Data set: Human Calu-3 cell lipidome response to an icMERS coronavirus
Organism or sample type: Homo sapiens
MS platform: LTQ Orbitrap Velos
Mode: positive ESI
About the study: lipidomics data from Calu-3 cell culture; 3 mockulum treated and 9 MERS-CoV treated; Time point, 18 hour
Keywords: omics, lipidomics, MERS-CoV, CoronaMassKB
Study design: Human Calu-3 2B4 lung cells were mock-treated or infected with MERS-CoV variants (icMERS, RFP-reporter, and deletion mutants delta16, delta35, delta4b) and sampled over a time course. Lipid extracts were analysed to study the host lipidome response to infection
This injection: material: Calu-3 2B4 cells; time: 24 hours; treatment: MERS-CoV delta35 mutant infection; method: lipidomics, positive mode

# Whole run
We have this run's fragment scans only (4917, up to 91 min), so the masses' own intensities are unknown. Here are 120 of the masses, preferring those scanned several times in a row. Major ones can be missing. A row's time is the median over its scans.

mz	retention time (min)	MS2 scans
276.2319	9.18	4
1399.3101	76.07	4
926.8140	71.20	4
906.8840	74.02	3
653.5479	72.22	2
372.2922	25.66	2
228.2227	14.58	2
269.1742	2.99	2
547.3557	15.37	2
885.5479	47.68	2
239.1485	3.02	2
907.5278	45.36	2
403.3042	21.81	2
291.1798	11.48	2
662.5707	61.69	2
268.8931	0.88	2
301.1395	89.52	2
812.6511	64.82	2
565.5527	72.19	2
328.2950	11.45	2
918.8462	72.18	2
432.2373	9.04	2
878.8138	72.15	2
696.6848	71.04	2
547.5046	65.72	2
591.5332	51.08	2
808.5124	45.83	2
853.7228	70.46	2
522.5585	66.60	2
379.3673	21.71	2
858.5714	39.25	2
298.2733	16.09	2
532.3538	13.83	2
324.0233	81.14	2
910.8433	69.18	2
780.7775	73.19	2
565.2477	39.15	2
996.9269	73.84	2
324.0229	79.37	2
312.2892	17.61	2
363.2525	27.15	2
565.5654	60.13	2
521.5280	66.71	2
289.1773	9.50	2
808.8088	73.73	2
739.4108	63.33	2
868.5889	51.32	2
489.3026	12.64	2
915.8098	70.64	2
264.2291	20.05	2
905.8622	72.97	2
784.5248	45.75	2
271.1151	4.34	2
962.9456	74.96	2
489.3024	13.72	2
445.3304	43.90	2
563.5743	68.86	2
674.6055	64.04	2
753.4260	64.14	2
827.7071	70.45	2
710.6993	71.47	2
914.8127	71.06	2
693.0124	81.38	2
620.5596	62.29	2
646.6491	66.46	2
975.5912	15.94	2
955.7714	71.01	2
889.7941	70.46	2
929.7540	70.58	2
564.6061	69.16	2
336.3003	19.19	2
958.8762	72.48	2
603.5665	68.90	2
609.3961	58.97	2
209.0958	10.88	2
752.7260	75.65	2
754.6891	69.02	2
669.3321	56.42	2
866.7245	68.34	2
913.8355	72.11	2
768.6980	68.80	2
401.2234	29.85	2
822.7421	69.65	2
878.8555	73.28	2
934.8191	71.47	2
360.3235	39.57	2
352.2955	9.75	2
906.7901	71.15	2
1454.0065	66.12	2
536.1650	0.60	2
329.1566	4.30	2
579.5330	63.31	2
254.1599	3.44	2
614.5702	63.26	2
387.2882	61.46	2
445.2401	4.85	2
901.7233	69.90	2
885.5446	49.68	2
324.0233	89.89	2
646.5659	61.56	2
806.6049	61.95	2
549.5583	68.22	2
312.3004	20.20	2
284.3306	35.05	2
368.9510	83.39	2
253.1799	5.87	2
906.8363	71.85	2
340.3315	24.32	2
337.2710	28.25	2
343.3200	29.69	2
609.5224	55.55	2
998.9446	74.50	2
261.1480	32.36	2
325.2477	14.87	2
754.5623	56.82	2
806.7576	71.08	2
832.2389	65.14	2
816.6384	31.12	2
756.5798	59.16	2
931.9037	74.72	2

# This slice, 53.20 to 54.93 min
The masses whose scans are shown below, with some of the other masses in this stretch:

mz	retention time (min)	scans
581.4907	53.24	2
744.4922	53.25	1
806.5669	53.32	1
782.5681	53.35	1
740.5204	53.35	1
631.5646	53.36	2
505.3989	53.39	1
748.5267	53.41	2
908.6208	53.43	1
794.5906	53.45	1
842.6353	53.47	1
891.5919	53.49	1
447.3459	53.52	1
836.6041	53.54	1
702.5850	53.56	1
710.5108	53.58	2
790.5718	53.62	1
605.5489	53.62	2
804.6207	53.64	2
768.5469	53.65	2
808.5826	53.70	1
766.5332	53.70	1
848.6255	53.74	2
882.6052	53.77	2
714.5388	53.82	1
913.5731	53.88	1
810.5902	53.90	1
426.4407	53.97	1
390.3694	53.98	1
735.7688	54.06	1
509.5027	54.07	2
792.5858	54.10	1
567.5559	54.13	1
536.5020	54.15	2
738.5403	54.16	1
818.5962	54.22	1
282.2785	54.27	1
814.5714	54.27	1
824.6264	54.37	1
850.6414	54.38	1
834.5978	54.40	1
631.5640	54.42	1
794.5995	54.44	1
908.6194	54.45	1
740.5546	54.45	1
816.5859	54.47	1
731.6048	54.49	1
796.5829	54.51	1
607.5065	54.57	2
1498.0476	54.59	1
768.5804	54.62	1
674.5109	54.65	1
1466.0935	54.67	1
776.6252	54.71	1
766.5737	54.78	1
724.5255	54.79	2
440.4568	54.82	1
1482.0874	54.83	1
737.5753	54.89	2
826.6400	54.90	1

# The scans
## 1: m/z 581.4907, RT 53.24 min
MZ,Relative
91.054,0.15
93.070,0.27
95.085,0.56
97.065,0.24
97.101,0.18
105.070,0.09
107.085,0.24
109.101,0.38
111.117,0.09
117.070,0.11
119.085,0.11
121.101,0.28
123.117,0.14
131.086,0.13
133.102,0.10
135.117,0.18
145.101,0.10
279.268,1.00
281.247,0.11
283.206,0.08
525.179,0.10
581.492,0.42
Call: Best ion formula, uncertain: C39H65O3+.
Peak assignments: m/z 581.492 C39H65O3+ (precursor); m/z 283.206 C20H27O+; m/z 279.268 C19H35O+; m/z 145.101 C11H13+; m/z 135.117 C10H15+; m/z 133.102 C10H13+; m/z 131.086 C10H11+; m/z 123.117 C9H15+; m/z 121.101 C9H13+; m/z 119.085 C9H11+; m/z 117.070 C9H9+; m/z 111.117 C8H15+; m/z 109.101 C8H13+; m/z 107.085 C8H11+; m/z 105.070 C8H9+; m/z 97.101 C7H13+; m/z 97.065 C6H9O+; m/z 95.085 C7H11+; m/z 93.070 C7H9+; m/z 91.054 C7H7+

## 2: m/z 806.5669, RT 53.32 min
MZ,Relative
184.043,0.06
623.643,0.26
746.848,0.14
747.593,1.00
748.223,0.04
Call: Best ion formula, uncertain: C46H81NO8P+.

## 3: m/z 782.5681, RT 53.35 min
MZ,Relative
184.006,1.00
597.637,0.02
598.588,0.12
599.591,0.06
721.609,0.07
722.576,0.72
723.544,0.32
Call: Best ion formula, uncertain: C44H81NO8P+. A better scan would help confirm this.

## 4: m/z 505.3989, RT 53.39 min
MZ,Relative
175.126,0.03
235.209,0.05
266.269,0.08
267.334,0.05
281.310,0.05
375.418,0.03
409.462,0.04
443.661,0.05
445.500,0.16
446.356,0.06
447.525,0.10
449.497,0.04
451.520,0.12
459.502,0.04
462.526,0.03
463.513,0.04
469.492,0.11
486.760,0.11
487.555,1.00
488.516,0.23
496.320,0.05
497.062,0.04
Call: Best ion formula, uncertain: C30H53N2O4+. A better scan would help confirm this.

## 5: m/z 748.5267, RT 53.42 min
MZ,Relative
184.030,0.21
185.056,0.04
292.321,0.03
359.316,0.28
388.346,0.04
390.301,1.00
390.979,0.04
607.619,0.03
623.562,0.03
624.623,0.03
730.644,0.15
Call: Best ion formula, uncertain: C43H75NO7P+. A better scan would help confirm this.
Peak assignments: m/z 390.301 C24H40NO3+; m/z 359.316 C21H43O4+

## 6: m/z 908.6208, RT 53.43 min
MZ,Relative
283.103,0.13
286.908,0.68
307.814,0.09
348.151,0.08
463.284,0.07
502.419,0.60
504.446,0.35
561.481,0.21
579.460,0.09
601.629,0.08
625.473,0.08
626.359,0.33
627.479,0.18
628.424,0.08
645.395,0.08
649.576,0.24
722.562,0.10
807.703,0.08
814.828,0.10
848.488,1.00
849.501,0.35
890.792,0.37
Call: Best ion formula, uncertain: C47H91NO13P+. A better scan would help confirm this.

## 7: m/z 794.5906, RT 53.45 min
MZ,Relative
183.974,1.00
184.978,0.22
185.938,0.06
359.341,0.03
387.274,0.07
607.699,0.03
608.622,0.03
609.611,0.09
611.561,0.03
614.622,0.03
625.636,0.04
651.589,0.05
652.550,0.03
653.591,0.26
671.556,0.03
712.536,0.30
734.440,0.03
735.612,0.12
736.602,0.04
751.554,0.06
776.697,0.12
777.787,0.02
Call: Best ion formula, uncertain: C42H85NO10P+. A better scan would help confirm this. Much of the strong signal is not assigned to this ion.

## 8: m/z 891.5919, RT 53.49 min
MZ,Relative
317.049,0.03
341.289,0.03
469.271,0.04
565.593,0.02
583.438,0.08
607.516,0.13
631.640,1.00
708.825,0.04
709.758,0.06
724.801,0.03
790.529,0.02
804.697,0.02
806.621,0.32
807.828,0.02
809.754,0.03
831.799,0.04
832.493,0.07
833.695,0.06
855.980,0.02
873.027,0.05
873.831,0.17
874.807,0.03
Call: Tentatively the lipid PI 38:2 (C47H87O13P, [M+H]+). A better scan would help confirm this.
Peak assignments: m/z 631.640 C43H83O2+; m/z 607.516 C34H71O8+

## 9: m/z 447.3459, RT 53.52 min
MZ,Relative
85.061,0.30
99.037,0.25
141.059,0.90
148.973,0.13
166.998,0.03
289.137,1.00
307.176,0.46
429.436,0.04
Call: Best ion formula, uncertain: C28H47O4+. A better scan would help confirm this. Much of the strong signal is not assigned to this ion.

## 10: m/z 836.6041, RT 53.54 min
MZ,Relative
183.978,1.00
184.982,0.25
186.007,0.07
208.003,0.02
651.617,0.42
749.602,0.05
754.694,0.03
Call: Best ion formula, uncertain: C48H85NO8P+. What was isolated is the M+2 isotope of that ion.

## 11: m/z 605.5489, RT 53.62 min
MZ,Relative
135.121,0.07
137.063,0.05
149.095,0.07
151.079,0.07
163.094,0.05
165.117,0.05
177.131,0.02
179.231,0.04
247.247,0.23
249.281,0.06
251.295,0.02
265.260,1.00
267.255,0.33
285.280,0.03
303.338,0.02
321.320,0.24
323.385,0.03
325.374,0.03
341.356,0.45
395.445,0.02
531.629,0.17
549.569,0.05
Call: Best ion formula, uncertain: C39H73O4+. Much of the strong signal is not assigned to this ion.

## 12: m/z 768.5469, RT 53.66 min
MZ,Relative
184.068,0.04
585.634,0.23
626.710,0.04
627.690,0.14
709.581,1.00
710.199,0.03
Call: Best ion formula, uncertain: C41H80NNaO8P+. A better scan would help confirm this.

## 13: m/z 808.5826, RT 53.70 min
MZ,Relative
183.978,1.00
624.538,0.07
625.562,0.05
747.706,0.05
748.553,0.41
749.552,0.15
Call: Best ion formula, uncertain: C46H83NO8P+. Another ion of the same compound would help confirm this.

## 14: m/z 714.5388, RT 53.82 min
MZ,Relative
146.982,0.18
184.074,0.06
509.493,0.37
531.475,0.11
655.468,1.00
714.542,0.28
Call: Likely the lipid PC O-30:0 (C38H78NO7P, [M+Na]+).
Peak assignments: m/z 714.542 C38H78NNaO7P+ (precursor); m/z 655.468 C35H69NaO7P+ loss of C3H9N; m/z 531.475 C33H64NaO3+ loss of C5H14NO4P; m/z 509.493 C33H65O3+; m/z 146.982 C2H5NaO4P+

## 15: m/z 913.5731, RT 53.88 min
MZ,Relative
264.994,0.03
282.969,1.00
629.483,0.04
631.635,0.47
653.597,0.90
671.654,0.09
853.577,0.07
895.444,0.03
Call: Tentatively the lipid PI 38:2 (C47H87O13P, [M+Na]+). A better scan would help confirm this.
Peak assignments: m/z 653.597 C39H83NaO3P+; m/z 631.635 C41H84NaO2+

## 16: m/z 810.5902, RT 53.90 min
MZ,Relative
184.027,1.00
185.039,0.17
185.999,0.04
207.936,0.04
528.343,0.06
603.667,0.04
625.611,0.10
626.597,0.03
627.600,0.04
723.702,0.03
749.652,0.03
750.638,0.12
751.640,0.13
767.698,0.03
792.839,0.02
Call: Best ion formula, uncertain: C46H83NO8P+. What was isolated is the M+2 isotope of that ion.

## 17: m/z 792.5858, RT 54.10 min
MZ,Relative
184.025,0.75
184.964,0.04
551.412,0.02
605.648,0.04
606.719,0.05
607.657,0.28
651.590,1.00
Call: Best ion formula, uncertain: C46H83NO7P+.

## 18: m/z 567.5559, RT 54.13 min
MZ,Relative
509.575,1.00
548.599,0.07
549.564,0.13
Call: Likely inorganic or metal-containing ion.

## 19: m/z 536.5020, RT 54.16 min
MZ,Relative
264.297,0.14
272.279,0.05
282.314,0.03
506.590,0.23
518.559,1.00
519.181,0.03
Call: Ion formula C34H66NO3+; adduct and structure open. A better scan would help confirm this. Much of the strong signal is not assigned to this ion.

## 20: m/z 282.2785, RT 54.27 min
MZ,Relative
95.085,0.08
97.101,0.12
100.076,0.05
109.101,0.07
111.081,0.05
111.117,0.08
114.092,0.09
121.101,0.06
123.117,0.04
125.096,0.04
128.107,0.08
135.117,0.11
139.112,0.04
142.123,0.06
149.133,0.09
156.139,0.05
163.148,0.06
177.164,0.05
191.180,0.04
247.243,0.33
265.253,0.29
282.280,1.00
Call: Tentatively the lipid FA 18:1 amide (C18H35NO, [M+H]+).
Peak assignments: m/z 282.280 C18H36NO+ (precursor); m/z 265.253 C18H33O+ loss of NH3; m/z 247.243 C18H31+ loss of H2O + NH3; m/z 156.139 C9H18NO+ loss of C9H18; m/z 149.133 C11H17+; m/z 142.123 C8H16NO+ loss of C10H20; m/z 139.112 C9H15O+ loss of C9H21N; m/z 135.117 C10H15+; m/z 128.107 C7H14NO+ loss of C11H22; m/z 125.096 C8H13O+ loss of C10H23N; m/z 123.117 C9H15+ loss of C9H21NO; m/z 121.101 C9H13+; m/z 114.092 C6H12NO+ loss of C12H24; m/z 111.117 C8H15+ loss of C10H21NO; m/z 111.081 C7H11O+ loss of C11H25N; m/z 109.101 C8H13+ loss of C10H23NO; m/z 100.076 C5H10NO+ loss of C13H26; m/z 97.101 C7H13+ loss of C11H23NO; m/z 95.085 C7H11+ loss of C11H25NO

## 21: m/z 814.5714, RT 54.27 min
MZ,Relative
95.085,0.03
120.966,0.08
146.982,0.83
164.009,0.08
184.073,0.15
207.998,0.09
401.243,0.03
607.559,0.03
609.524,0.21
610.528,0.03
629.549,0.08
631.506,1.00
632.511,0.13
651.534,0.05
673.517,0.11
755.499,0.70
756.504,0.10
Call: Likely the lipid PC O-38:6 (C46H82NO7P, [M+Na]+).
Peak assignments: m/z 755.499 C43H73NaO7P+ loss of C3H9N; m/z 207.998 C3H8NNaO6P+; m/z 164.009 C2H8NNaO4P+; m/z 146.982 C2H5NaO4P+

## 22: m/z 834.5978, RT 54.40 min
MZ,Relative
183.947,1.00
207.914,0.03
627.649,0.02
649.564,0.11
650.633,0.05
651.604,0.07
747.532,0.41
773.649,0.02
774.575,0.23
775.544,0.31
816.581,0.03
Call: Best ion formula, uncertain: C48H85NO8P+. A better scan would help confirm this.

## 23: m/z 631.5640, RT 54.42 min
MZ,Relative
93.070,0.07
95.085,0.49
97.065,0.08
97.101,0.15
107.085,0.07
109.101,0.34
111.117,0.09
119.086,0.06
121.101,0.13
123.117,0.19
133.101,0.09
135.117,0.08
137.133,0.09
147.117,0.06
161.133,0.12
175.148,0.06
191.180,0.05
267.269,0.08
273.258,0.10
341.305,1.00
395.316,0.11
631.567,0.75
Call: Ion C41H75O4+, likely [M+H-H2O]+ of C41H76O5; structure open.
Peak assignments: m/z 631.567 C41H75O4+ (precursor); m/z 395.316 C24H43O4+; m/z 341.305 C21H41O3+; m/z 273.258 C20H33+; m/z 267.269 C18H35O+; m/z 191.180 C14H23+; m/z 175.148 C13H19+; m/z 161.133 C12H17+; m/z 147.117 C11H15+; m/z 137.133 C10H17+; m/z 135.117 C10H15+; m/z 133.101 C10H13+; m/z 123.117 C9H15+; m/z 121.101 C9H13+; m/z 119.086 C9H11+; m/z 111.117 C8H15+; m/z 109.101 C8H13+; m/z 107.085 C8H11+; m/z 97.101 C7H13+; m/z 97.065 C6H9O+; m/z 95.085 C7H11+; m/z 93.070 C7H9+

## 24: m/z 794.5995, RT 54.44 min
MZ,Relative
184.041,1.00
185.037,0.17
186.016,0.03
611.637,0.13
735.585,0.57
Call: Best ion formula, uncertain: C46H85NO7P+. A better scan would help confirm this.
Peak assignments: m/z 185.037 C8H10O3P+; m/z 184.041 C11H6NO2+

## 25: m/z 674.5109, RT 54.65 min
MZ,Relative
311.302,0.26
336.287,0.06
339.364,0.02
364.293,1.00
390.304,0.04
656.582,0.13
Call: Best ion formula, uncertain: C37H73NO7P+. A better scan would help confirm this.

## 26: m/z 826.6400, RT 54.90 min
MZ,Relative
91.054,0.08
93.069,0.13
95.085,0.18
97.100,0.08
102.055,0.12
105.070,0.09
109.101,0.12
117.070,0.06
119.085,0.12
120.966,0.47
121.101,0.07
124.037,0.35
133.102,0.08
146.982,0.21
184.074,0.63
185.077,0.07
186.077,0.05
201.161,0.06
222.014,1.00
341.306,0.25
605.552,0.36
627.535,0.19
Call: By mass alone: 133.102 C10H13+, 121.101 C9H13+, 117.070 C9H9+, 109.101 C8H13+, 105.070 C8H9+, 102.055 C4H8NO2+, 95.085 C7H11+, 93.069 C7H9+, 91.054 C7H7+.

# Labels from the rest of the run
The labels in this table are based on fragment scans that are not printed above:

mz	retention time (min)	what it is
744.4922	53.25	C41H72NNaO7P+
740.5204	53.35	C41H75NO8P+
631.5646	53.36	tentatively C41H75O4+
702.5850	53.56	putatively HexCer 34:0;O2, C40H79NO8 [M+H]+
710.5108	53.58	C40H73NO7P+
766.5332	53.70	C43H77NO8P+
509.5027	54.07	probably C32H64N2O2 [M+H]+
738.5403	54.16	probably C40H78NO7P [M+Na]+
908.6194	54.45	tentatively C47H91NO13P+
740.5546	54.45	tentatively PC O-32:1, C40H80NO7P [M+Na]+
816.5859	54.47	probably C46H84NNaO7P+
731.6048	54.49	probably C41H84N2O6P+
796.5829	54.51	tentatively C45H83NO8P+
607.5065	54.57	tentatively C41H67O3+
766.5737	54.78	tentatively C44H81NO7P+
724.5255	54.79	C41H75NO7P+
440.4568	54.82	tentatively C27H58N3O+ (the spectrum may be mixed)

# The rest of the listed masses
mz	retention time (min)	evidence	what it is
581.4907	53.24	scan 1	tentatively C39H65O3+
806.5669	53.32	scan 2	tentatively C46H81NO8P+
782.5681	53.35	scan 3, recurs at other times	tentatively C44H81NO8P+ (perhaps background, or a peak's tail)
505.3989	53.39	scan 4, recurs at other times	tentatively C30H53N2O4+ (perhaps background, or a peak's tail)
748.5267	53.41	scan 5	tentatively C43H75NO7P+
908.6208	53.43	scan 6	tentatively C47H91NO13P+
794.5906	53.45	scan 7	tentatively C42H85NO10P+ (the spectrum may be mixed)
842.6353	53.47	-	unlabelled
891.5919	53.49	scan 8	tentatively PI 38:2, C47H87O13P [M+H]+
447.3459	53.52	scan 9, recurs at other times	tentatively C28H47O4+ (the spectrum may be mixed) (perhaps background, or a peak's tail)
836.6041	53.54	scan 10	perhaps an isotope peak of C48H85NO8P+
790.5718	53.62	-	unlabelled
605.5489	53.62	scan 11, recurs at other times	tentatively C39H73O4+ (the spectrum may be mixed) (perhaps background, or a peak's tail)
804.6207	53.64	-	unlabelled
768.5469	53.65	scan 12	tentatively C41H80NNaO8P+
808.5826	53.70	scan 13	tentatively C46H83NO8P+
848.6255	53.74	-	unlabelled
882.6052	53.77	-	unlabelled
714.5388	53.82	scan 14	likely PC O-30:0, C38H78NO7P [M+Na]+
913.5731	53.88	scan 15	tentatively PI 38:2, C47H87O13P [M+Na]+
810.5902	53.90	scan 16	perhaps an isotope peak of C46H83NO8P+
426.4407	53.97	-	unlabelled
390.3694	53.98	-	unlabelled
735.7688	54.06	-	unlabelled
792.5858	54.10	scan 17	tentatively C46H83NO7P+
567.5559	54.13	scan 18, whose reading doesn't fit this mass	unlabelled
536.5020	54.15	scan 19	probably C34H66NO3+ (the spectrum may be mixed)
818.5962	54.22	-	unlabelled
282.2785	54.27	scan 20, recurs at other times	tentatively FA 18:1 amide, C18H35NO [M+H]+, usually a lab contaminant (perhaps background, or a peak's tail)
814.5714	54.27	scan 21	likely PC O-38:6, C46H82NO7P [M+Na]+
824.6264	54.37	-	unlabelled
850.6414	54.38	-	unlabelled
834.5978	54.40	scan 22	tentatively C48H85NO8P+
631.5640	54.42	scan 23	probably C41H76O5 [M+H-H2O]+
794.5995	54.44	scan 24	tentatively C46H85NO7P+
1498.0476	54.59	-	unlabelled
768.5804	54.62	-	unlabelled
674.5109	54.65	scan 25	tentatively C37H73NO7P+
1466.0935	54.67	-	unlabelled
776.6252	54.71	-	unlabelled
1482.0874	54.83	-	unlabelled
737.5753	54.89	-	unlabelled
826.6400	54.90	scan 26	unlabelled